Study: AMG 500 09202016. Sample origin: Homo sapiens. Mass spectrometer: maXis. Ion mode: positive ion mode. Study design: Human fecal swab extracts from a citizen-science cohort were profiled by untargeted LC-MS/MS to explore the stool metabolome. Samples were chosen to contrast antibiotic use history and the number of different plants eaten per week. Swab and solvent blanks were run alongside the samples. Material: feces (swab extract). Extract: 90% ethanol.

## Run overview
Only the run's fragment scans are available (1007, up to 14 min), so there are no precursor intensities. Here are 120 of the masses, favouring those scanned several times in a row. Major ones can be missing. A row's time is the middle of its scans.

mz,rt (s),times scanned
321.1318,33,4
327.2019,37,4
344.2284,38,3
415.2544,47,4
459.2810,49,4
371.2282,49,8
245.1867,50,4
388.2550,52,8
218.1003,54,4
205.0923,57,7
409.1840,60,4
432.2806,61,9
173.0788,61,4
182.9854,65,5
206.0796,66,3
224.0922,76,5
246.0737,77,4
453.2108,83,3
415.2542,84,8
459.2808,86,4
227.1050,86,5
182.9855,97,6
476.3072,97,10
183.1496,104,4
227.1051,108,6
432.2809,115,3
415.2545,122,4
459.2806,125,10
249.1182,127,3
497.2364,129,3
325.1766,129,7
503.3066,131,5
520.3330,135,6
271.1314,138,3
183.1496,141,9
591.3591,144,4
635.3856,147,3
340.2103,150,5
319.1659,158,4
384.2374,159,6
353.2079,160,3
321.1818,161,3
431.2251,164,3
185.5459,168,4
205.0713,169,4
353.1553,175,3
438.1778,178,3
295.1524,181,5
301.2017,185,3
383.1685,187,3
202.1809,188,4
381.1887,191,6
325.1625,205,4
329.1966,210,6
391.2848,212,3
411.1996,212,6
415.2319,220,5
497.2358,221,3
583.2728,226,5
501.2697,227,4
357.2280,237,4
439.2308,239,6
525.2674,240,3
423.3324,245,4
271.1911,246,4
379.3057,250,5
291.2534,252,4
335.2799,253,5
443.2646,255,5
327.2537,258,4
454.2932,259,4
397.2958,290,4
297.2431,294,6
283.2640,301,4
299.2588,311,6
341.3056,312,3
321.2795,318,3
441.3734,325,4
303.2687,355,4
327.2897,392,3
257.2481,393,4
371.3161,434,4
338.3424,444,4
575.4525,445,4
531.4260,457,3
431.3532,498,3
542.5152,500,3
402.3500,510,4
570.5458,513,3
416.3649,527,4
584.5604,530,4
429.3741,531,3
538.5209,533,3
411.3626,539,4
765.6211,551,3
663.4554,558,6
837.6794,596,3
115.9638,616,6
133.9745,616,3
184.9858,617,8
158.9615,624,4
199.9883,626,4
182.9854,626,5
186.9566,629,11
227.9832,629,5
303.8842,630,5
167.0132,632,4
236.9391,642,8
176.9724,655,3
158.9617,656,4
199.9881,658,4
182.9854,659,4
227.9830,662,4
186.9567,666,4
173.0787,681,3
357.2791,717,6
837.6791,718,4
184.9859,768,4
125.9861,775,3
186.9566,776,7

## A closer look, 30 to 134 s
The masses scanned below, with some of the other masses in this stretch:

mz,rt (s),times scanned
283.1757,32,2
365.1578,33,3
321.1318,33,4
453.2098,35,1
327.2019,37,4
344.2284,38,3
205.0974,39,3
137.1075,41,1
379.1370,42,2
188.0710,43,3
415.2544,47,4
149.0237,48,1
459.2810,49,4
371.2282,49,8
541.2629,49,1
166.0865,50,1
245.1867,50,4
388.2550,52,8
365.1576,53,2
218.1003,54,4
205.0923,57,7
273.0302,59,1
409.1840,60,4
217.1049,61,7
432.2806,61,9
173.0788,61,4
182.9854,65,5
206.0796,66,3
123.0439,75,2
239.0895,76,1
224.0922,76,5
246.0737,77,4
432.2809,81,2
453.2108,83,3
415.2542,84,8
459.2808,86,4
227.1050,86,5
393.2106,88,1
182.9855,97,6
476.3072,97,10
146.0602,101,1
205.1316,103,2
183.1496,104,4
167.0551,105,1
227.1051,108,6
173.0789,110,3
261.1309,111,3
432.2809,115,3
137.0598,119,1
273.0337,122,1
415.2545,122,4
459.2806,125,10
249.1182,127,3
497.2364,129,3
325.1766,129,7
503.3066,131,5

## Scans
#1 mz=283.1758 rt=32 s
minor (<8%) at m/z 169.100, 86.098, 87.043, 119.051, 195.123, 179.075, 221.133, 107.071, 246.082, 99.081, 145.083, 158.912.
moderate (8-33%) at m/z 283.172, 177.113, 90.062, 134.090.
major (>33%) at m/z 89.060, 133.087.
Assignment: Hexaethylene glycol, OCCOCCOCCOCCOCCOCCO or a close isomer (C12H26O7, [M+H]+). Likely class: Organooxygen compounds.
Annotated peaks:
  m/z 283.172 C12H27O7+ (precursor)
  m/z 195.123 C8H19O5+ loss of C4H8O2
  m/z 177.113 C8H17O4+
  m/z 133.087 C6H13O3+
  m/z 99.081 C6H11O+
  m/z 89.060 C4H9O2+
  m/z 87.043 C4H7O2+
Ranked candidates for C12H26O7 [M+H]+:
  Hexaethylene glycol, OCCOCCOCCOCCOCCOCCO (0.45)
  not listed (0.55)

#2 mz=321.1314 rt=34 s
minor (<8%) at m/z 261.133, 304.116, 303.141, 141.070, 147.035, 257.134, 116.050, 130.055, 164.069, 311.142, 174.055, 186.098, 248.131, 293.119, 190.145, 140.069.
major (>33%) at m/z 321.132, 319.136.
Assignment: Appears at about the same time as scan 1, and the two masses fit one molecule, C12H26O7, as [M+H]+ there and [M+K]+ here. So this ion is probably C12H26KO7+.

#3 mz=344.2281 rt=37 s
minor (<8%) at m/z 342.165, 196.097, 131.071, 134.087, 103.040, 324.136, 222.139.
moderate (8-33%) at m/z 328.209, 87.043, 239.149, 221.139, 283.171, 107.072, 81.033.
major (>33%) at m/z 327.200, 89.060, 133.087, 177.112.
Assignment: heptaethylene glycol, OCCOCCOCCOCCOCCOCCOCCO or a close isomer (C14H30O8, [M+NH4]+). Likely class: Organooxygen compounds.
Annotated peaks:
  m/z 327.200 C14H31O8+ loss of NH3
  m/z 239.149 C10H23O6+
  m/z 177.112 C8H17O4+
  m/z 131.071 C6H11O3+
  m/z 89.060 C4H9O2+
  m/z 87.043 C4H7O2+
  m/z 81.033 C5H5O+
Ranked candidates for C14H30O8 [M+NH4]+:
  heptaethylene glycol, OCCOCCOCCOCCOCCOCCOCCO (0.46)
  not listed (0.54)

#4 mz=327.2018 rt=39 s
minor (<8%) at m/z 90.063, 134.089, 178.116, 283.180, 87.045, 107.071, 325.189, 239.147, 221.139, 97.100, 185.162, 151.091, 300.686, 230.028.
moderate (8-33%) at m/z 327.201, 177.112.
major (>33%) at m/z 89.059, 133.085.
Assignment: Elutes with scan 3, and together they fit one molecule, C14H30O8, as [M+NH4]+ there and [M+H]+ here. heptaethylene glycol, OCCOCCOCCOCCOCCOCCOCCO or a close isomer (C14H30O8, [M+H]+). Likely class: Organooxygen compounds.
Annotated peaks:
  m/z 327.201 C14H31O8+ (precursor)
  m/z 239.147 C10H23O6+ loss of C4H8O2
  m/z 177.112 C8H17O4+
  m/z 133.085 C6H13O3+
  m/z 89.059 C4H9O2+
Ranked candidates for C14H30O8 [M+H]+:
  heptaethylene glycol, OCCOCCOCCOCCOCCOCCOCCO (0.47)
  not listed (0.53)

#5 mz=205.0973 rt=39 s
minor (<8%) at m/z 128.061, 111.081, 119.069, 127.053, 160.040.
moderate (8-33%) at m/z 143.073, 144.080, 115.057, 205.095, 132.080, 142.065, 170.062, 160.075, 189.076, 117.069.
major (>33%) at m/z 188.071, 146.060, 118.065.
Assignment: C11H12N2O2, seen as [M+H]+. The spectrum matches Tryptophan, NC(Cc1c[nH]c2ccccc12)C(=O)O (MSI level 2). Belongs to Organoheterocyclic compounds / Indoles and derivatives.
Annotated peaks:
  m/z 205.095 C11H13N2O2+ (precursor)
  m/z 188.071 C11H10NO2+ loss of NH3
  m/z 160.075 C10H10NO+ loss of CH3NO
  m/z 146.060 C9H8NO+ loss of C2H5NO
  m/z 144.080 C10H10N+ loss of CH3NO2
  m/z 143.073 C10H9N+•
  m/z 142.065 C10H8N+ loss of CH5NO2
  m/z 132.080 C9H10N+ loss of C2H3NO2
  m/z 118.065 C8H8N+ loss of C3H5NO2
  m/z 117.069 C9H9+ loss of C2H4N2O2

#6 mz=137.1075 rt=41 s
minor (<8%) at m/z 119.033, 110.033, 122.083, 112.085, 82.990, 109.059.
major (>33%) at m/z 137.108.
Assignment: Tentative composition C8H13N2+.

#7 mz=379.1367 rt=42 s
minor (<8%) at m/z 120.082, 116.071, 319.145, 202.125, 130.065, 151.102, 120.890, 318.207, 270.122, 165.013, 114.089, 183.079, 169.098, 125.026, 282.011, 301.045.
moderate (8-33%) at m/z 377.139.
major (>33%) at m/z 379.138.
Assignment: By mass alone: 130.065 C9H8N+, 116.071 C5H10NO2+. Often a marker: 130.065 (indole methylene); isomers are possible.

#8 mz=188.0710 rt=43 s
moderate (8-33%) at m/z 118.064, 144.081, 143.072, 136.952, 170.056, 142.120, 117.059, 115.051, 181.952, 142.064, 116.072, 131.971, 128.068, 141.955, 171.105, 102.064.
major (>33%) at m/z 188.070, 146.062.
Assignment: Appears at about the same time as scan 5, and the two masses fit one molecule, C11H12N2O2, as [M+H]+ there and [M+H-NH3]+ here. So this ion is probably C11H10NO2+.

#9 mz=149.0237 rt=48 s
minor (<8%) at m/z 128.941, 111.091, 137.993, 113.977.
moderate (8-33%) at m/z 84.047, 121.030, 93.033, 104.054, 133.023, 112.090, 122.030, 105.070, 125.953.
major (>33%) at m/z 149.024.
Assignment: Ion formula C8H5O3+; adduct and structure open.

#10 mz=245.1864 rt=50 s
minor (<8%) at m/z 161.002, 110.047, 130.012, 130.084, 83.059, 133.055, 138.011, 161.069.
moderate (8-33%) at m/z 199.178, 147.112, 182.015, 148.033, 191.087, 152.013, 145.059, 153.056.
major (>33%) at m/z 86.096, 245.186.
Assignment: Ion formula C12H25N2O3+; adduct and structure open. Likely class: Carboxylic acids and derivatives.
Annotated peaks:
  m/z 245.186 C12H25N2O3+ (precursor)
  m/z 147.112 C6H15N2O2+ loss of C6H10O
  m/z 86.096 C5H12N+
  m/z 83.059 C4H7N2+
Ranked candidates for C12H24N2O3 [M+H]+:
  Leucylleucine, CC(C)CC(N)C(=O)NC(CC(C)C)C(=O)O (0.22)
  H-Leu-Ile-OH, CCC(C)C(NC(=O)C(N)CC(C)C)C(=O)O (0.11)
  H-Ile-Leu-OH, CCC(C)C(N)C(=O)NC(CC(C)C)C(=O)O (0.04)
  not listed (0.63)

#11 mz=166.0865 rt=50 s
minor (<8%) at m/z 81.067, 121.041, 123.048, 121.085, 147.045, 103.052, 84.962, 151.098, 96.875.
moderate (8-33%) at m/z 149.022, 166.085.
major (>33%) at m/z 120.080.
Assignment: Likely Phenylalanine, NC(Cc1ccccc1)C(=O)O (C9H11NO2, [M+H]+).
Annotated peaks:
  m/z 166.085 C9H12NO2+ (precursor)
  m/z 120.080 C8H10N+ phenylalanine immonium
Ranked candidates for C9H11NO2 [M+H]+:
  Phenylalanine, NC(Cc1ccccc1)C(=O)O (0.83)
  not listed (0.17)

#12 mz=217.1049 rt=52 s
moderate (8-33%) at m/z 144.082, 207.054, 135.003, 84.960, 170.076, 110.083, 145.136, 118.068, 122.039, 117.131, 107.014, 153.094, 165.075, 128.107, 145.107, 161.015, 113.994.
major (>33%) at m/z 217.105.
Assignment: Tentative composition C9H14N4NaO+. This scan alone may not settle the call. Much of the strong signal is not assigned to this ion.

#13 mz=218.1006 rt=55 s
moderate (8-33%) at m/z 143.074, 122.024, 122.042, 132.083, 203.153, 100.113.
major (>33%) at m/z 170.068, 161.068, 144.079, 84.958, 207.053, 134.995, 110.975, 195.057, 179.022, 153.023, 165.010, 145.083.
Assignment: No confident match or formula.

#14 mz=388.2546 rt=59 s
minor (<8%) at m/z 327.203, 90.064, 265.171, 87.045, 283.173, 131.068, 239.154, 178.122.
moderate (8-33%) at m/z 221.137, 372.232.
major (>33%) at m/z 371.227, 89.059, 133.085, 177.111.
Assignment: [M+NH4]+ of C16H34O9: Octaethylene glycol, OCCOCCOCCOCCOCCOCCOCCOCCO. Likely class: Organooxygen compounds.
Annotated peaks:
  m/z 371.227 C16H35O9+ loss of NH3
  m/z 177.111 C8H17O4+
  m/z 133.085 C6H13O3+
  m/z 89.059 C4H9O2+
Ranked candidates for C16H34O9 [M+NH4]+:
  Octaethylene glycol, OCCOCCOCCOCCOCCOCCOCCOCCO (0.90)
  not listed (0.10)

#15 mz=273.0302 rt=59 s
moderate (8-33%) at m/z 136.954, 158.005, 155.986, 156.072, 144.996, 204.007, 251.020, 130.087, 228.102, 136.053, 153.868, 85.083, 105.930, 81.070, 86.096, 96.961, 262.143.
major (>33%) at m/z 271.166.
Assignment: Not annotated.

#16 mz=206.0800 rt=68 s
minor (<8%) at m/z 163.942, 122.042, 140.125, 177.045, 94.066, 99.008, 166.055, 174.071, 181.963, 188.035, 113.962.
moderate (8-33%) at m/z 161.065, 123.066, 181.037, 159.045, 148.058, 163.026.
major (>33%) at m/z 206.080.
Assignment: By mass alone: 99.008 C4H3O3+, 94.066 C6H8N+.

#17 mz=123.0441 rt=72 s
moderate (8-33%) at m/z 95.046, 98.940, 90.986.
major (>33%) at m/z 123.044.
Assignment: C7H7O2+; most likely C7H6O2 as [M+H]+. No structure assigned.

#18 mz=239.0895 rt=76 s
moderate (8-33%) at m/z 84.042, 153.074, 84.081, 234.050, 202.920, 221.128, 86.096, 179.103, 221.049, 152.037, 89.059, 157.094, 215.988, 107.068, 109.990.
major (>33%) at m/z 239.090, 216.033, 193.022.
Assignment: By mass alone: 89.059 C4H9O2+, 86.096 C5H12N+, 84.081 C5H10N+. Often a marker: 89.059 (polyethylene glycol unit), 86.096 (leucine or isoleucine immonium), 84.081 (lysine or pipecolate immonium); isomers are possible.

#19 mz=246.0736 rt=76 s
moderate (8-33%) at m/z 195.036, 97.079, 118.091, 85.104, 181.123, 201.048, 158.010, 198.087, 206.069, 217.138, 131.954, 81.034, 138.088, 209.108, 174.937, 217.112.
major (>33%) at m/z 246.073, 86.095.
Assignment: Ion formula C11H13NNaO4+; adduct and structure open. Another ion of the same compound would help confirm this.

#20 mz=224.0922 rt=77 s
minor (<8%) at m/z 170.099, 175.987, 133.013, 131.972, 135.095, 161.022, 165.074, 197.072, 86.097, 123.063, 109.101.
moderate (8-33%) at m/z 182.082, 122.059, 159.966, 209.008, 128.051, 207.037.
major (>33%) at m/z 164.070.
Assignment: C11H14NO4+; most likely C11H13NO4 as [M+H]+. No structure assigned.
Annotated peaks:
  m/z 182.082 C9H12NO3+ loss of C2H2O
  m/z 164.070 C9H10NO2+ loss of C2H4O2
  m/z 161.022 C9H5O3+
  m/z 122.059 C7H8NO+
  m/z 109.101 C8H13+

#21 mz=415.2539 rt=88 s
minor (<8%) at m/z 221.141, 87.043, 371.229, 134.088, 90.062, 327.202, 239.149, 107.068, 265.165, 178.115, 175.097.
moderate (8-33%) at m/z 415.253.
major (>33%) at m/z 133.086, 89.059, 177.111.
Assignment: Ion formula C18H39O10+; adduct and structure open. Likely class: Organooxygen compounds. May be an in-source fragment.
Annotated peaks:
  m/z 415.253 C18H39O10+ (precursor)
  m/z 177.111 C8H17O4+
  m/z 133.086 C6H13O3+
  m/z 89.059 C4H9O2+
  m/z 87.043 C4H7O2+

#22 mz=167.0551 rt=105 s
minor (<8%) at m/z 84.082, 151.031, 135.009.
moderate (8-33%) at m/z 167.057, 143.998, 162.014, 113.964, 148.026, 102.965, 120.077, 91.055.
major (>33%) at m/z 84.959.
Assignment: Likely inorganic or metal-containing ion. This scan alone may not settle the call.

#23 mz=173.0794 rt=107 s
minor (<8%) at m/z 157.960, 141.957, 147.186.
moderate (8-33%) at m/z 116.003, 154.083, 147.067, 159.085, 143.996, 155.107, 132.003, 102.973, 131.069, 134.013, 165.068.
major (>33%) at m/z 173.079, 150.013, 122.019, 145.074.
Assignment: Precursor loses C2H2O to 131.069.

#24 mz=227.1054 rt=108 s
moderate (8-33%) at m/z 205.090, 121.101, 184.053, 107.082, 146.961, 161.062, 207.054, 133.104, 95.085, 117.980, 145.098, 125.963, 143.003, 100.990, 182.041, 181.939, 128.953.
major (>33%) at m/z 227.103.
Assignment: By mass alone: 121.101 C9H13+, 95.085 C7H11+.

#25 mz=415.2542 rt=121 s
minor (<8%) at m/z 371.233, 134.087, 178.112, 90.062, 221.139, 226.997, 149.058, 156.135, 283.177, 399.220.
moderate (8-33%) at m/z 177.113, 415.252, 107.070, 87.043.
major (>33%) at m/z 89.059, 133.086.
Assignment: Tentative: Nonaethylene glycol (C18H38O10, [M+H]+), C(O)COCCOCCOCCOCCOCCOCCOCCOCCO, or a close isomer. Class: Organic oxygen compounds / Organooxygen compounds.
Annotated peaks:
  m/z 415.252 C18H39O10+ (precursor)
  m/z 221.139 C10H21O5+
  m/z 133.086 C6H13O3+
  m/z 107.070 C4H11O3+
  m/z 89.059 C4H9O2+
  m/z 87.043 C4H7O2+

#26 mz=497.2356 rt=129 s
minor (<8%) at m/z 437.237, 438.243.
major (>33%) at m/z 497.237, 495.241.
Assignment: Tentative composition C20H42KO11+. Another ion of the same compound would help confirm this.

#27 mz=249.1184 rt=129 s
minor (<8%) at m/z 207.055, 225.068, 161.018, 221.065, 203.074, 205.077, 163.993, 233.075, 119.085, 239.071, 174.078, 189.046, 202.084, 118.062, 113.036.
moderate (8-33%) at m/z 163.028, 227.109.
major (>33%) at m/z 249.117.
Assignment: By mass alone: 119.085 C9H11+.

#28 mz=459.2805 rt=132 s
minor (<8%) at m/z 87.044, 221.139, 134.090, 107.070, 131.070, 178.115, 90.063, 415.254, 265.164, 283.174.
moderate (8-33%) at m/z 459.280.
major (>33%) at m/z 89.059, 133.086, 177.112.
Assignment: C20H42O11, [M+H]+: decaethylene glycol or an isomer (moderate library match). OCCOCCOCCOCCOCCOCCOCCOCCOCCOCCO. (Organooxygen compounds).
Annotated peaks:
  m/z 459.280 C20H43O11+ (precursor)
  m/z 415.254 C18H39O10+ loss of C2H4O
  m/z 283.174 C12H27O7+
  m/z 265.164 C12H25O6+
  m/z 221.139 C10H21O5+
  m/z 177.112 C8H17O4+
  m/z 133.086 C6H13O3+
  m/z 131.070 C6H11O3+
  m/z 107.070 C4H11O3+
  m/z 89.059 C4H9O2+
  m/z 87.044 C4H7O2+

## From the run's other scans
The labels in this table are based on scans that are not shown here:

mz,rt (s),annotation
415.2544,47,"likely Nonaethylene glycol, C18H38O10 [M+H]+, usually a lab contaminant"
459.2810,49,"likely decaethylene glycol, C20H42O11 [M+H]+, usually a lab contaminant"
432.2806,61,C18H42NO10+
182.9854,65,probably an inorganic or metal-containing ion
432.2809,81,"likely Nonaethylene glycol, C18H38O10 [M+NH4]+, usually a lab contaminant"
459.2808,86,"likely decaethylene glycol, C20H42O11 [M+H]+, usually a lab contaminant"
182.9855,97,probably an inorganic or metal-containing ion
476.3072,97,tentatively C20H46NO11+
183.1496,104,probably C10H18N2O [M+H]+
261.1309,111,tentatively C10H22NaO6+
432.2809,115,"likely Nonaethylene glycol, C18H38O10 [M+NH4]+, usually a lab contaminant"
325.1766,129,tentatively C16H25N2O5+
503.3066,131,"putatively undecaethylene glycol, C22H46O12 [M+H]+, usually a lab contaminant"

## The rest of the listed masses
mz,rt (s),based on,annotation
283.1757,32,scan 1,"Hexaethylene glycol or an isomer, C12H26O7 [M+H]+, usually a lab contaminant"
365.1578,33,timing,"probably [M+K]+ of the molecule that gives 327.2019 (heptaethylene glycol or an isomer), usually a lab contaminant"
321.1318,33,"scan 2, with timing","probably [M+K]+ of the molecule that gives 283.1757 (Hexaethylene glycol or an isomer), usually a lab contaminant"
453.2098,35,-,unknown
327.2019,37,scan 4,"heptaethylene glycol or an isomer, C14H30O8 [M+H]+, usually a lab contaminant"
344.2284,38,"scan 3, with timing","probably [M+NH4]+ of the molecule that gives 327.2019 (heptaethylene glycol or an isomer), usually a lab contaminant"
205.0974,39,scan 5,"putatively Tryptophan, C11H12N2O2 [M+H]+"
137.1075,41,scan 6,tentatively C8H13N2+
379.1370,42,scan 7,unknown
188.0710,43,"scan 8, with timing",probably [M+H-NH3]+ of the molecule that gives 205.0974 (putatively Tryptophan)
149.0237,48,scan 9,probably C8H5O3+
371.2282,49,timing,"probably [M+H]+ of the molecule that gives 388.2550 (Octaethylene glycol), usually a lab contaminant"
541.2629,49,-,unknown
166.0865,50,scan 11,"likely Phenylalanine, C9H11NO2 [M+H]+"
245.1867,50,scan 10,C12H25N2O3+
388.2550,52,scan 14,"Octaethylene glycol, C16H34O9 [M+NH4]+, usually a lab contaminant"
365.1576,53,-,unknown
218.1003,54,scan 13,unknown
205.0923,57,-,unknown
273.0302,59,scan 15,unknown
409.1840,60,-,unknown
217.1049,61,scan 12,tentatively C9H14N4NaO+ (the spectrum may be mixed)
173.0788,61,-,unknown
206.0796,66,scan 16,unknown
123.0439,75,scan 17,probably C7H6O2 [M+H]+
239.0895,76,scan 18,unknown
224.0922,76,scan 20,probably C11H13NO4 [M+H]+
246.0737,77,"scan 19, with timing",probably [M+Na]+ of the molecule that gives 224.0922 (C11H13NO4)
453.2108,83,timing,"probably [M+K]+ of the molecule that gives 432.2809 (likely Nonaethylene glycol), usually a lab contaminant"
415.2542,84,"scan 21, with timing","probably [M+H]+ of the molecule that gives 432.2809 (likely Nonaethylene glycol), usually a lab contaminant"
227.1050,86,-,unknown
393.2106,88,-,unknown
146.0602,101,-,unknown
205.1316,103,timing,probably [M+Na]+ of the molecule that gives 183.1496 (C10H18N2O)
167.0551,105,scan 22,probably an inorganic or metal-containing ion
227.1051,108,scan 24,unknown
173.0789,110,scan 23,unknown
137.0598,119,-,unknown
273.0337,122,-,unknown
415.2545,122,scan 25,"tentatively Nonaethylene glycol or an isomer, C18H38O10 [M+H]+, usually a lab contaminant"
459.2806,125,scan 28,"tentatively decaethylene glycol or an isomer, C20H42O11 [M+H]+, usually a lab contaminant"
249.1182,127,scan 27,unknown
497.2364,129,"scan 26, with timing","probably [M+K]+ of the molecule that gives 459.2806 (tentatively decaethylene glycol or an isomer), usually a lab contaminant"

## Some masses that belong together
- At 32 s, 2 masses probably come from one molecule, Hexaethylene glycol or an isomer (C12H26O7), usually a lab contaminant: 283.1757 [M+H]+ and 321.1318 [M+K]+.
- At 37 s, 3 masses probably come from one molecule, heptaethylene glycol or an isomer (C14H30O8), usually a lab contaminant: 327.2019 [M+H]+, 344.2284 [M+NH4]+ and 365.1578 [M+K]+.
- At 39 s, 2 masses probably come from one molecule, putatively Tryptophan (C11H12N2O2): 205.0974 [M+H]+ and 188.0710 [M+H-NH3]+.
- At 52 s, 2 masses probably come from one molecule, Octaethylene glycol (C16H34O9), usually a lab contaminant: 388.2550 [M+NH4]+ and 371.2282 [M+H]+.
- At 76 s, 2 masses probably come from one molecule, C11H13NO4: 224.0922 [M+H]+ and 246.0737 [M+Na]+.
- At 81 s, 3 masses probably come from one molecule, likely Nonaethylene glycol (C18H38O10), usually a lab contaminant: 432.2809 [M+NH4]+, 415.2542 [M+H]+ and 453.2108 [M+K]+.
- At 104 s, 2 masses probably come from one molecule, C10H18N2O: 183.1496 [M+H]+ and 205.1316 [M+Na]+.
- At 125 s, 2 masses probably come from one molecule, tentatively decaethylene glycol or an isomer (C20H42O11), usually a lab contaminant: 459.2806 [M+H]+ and 497.2364 [M+K]+.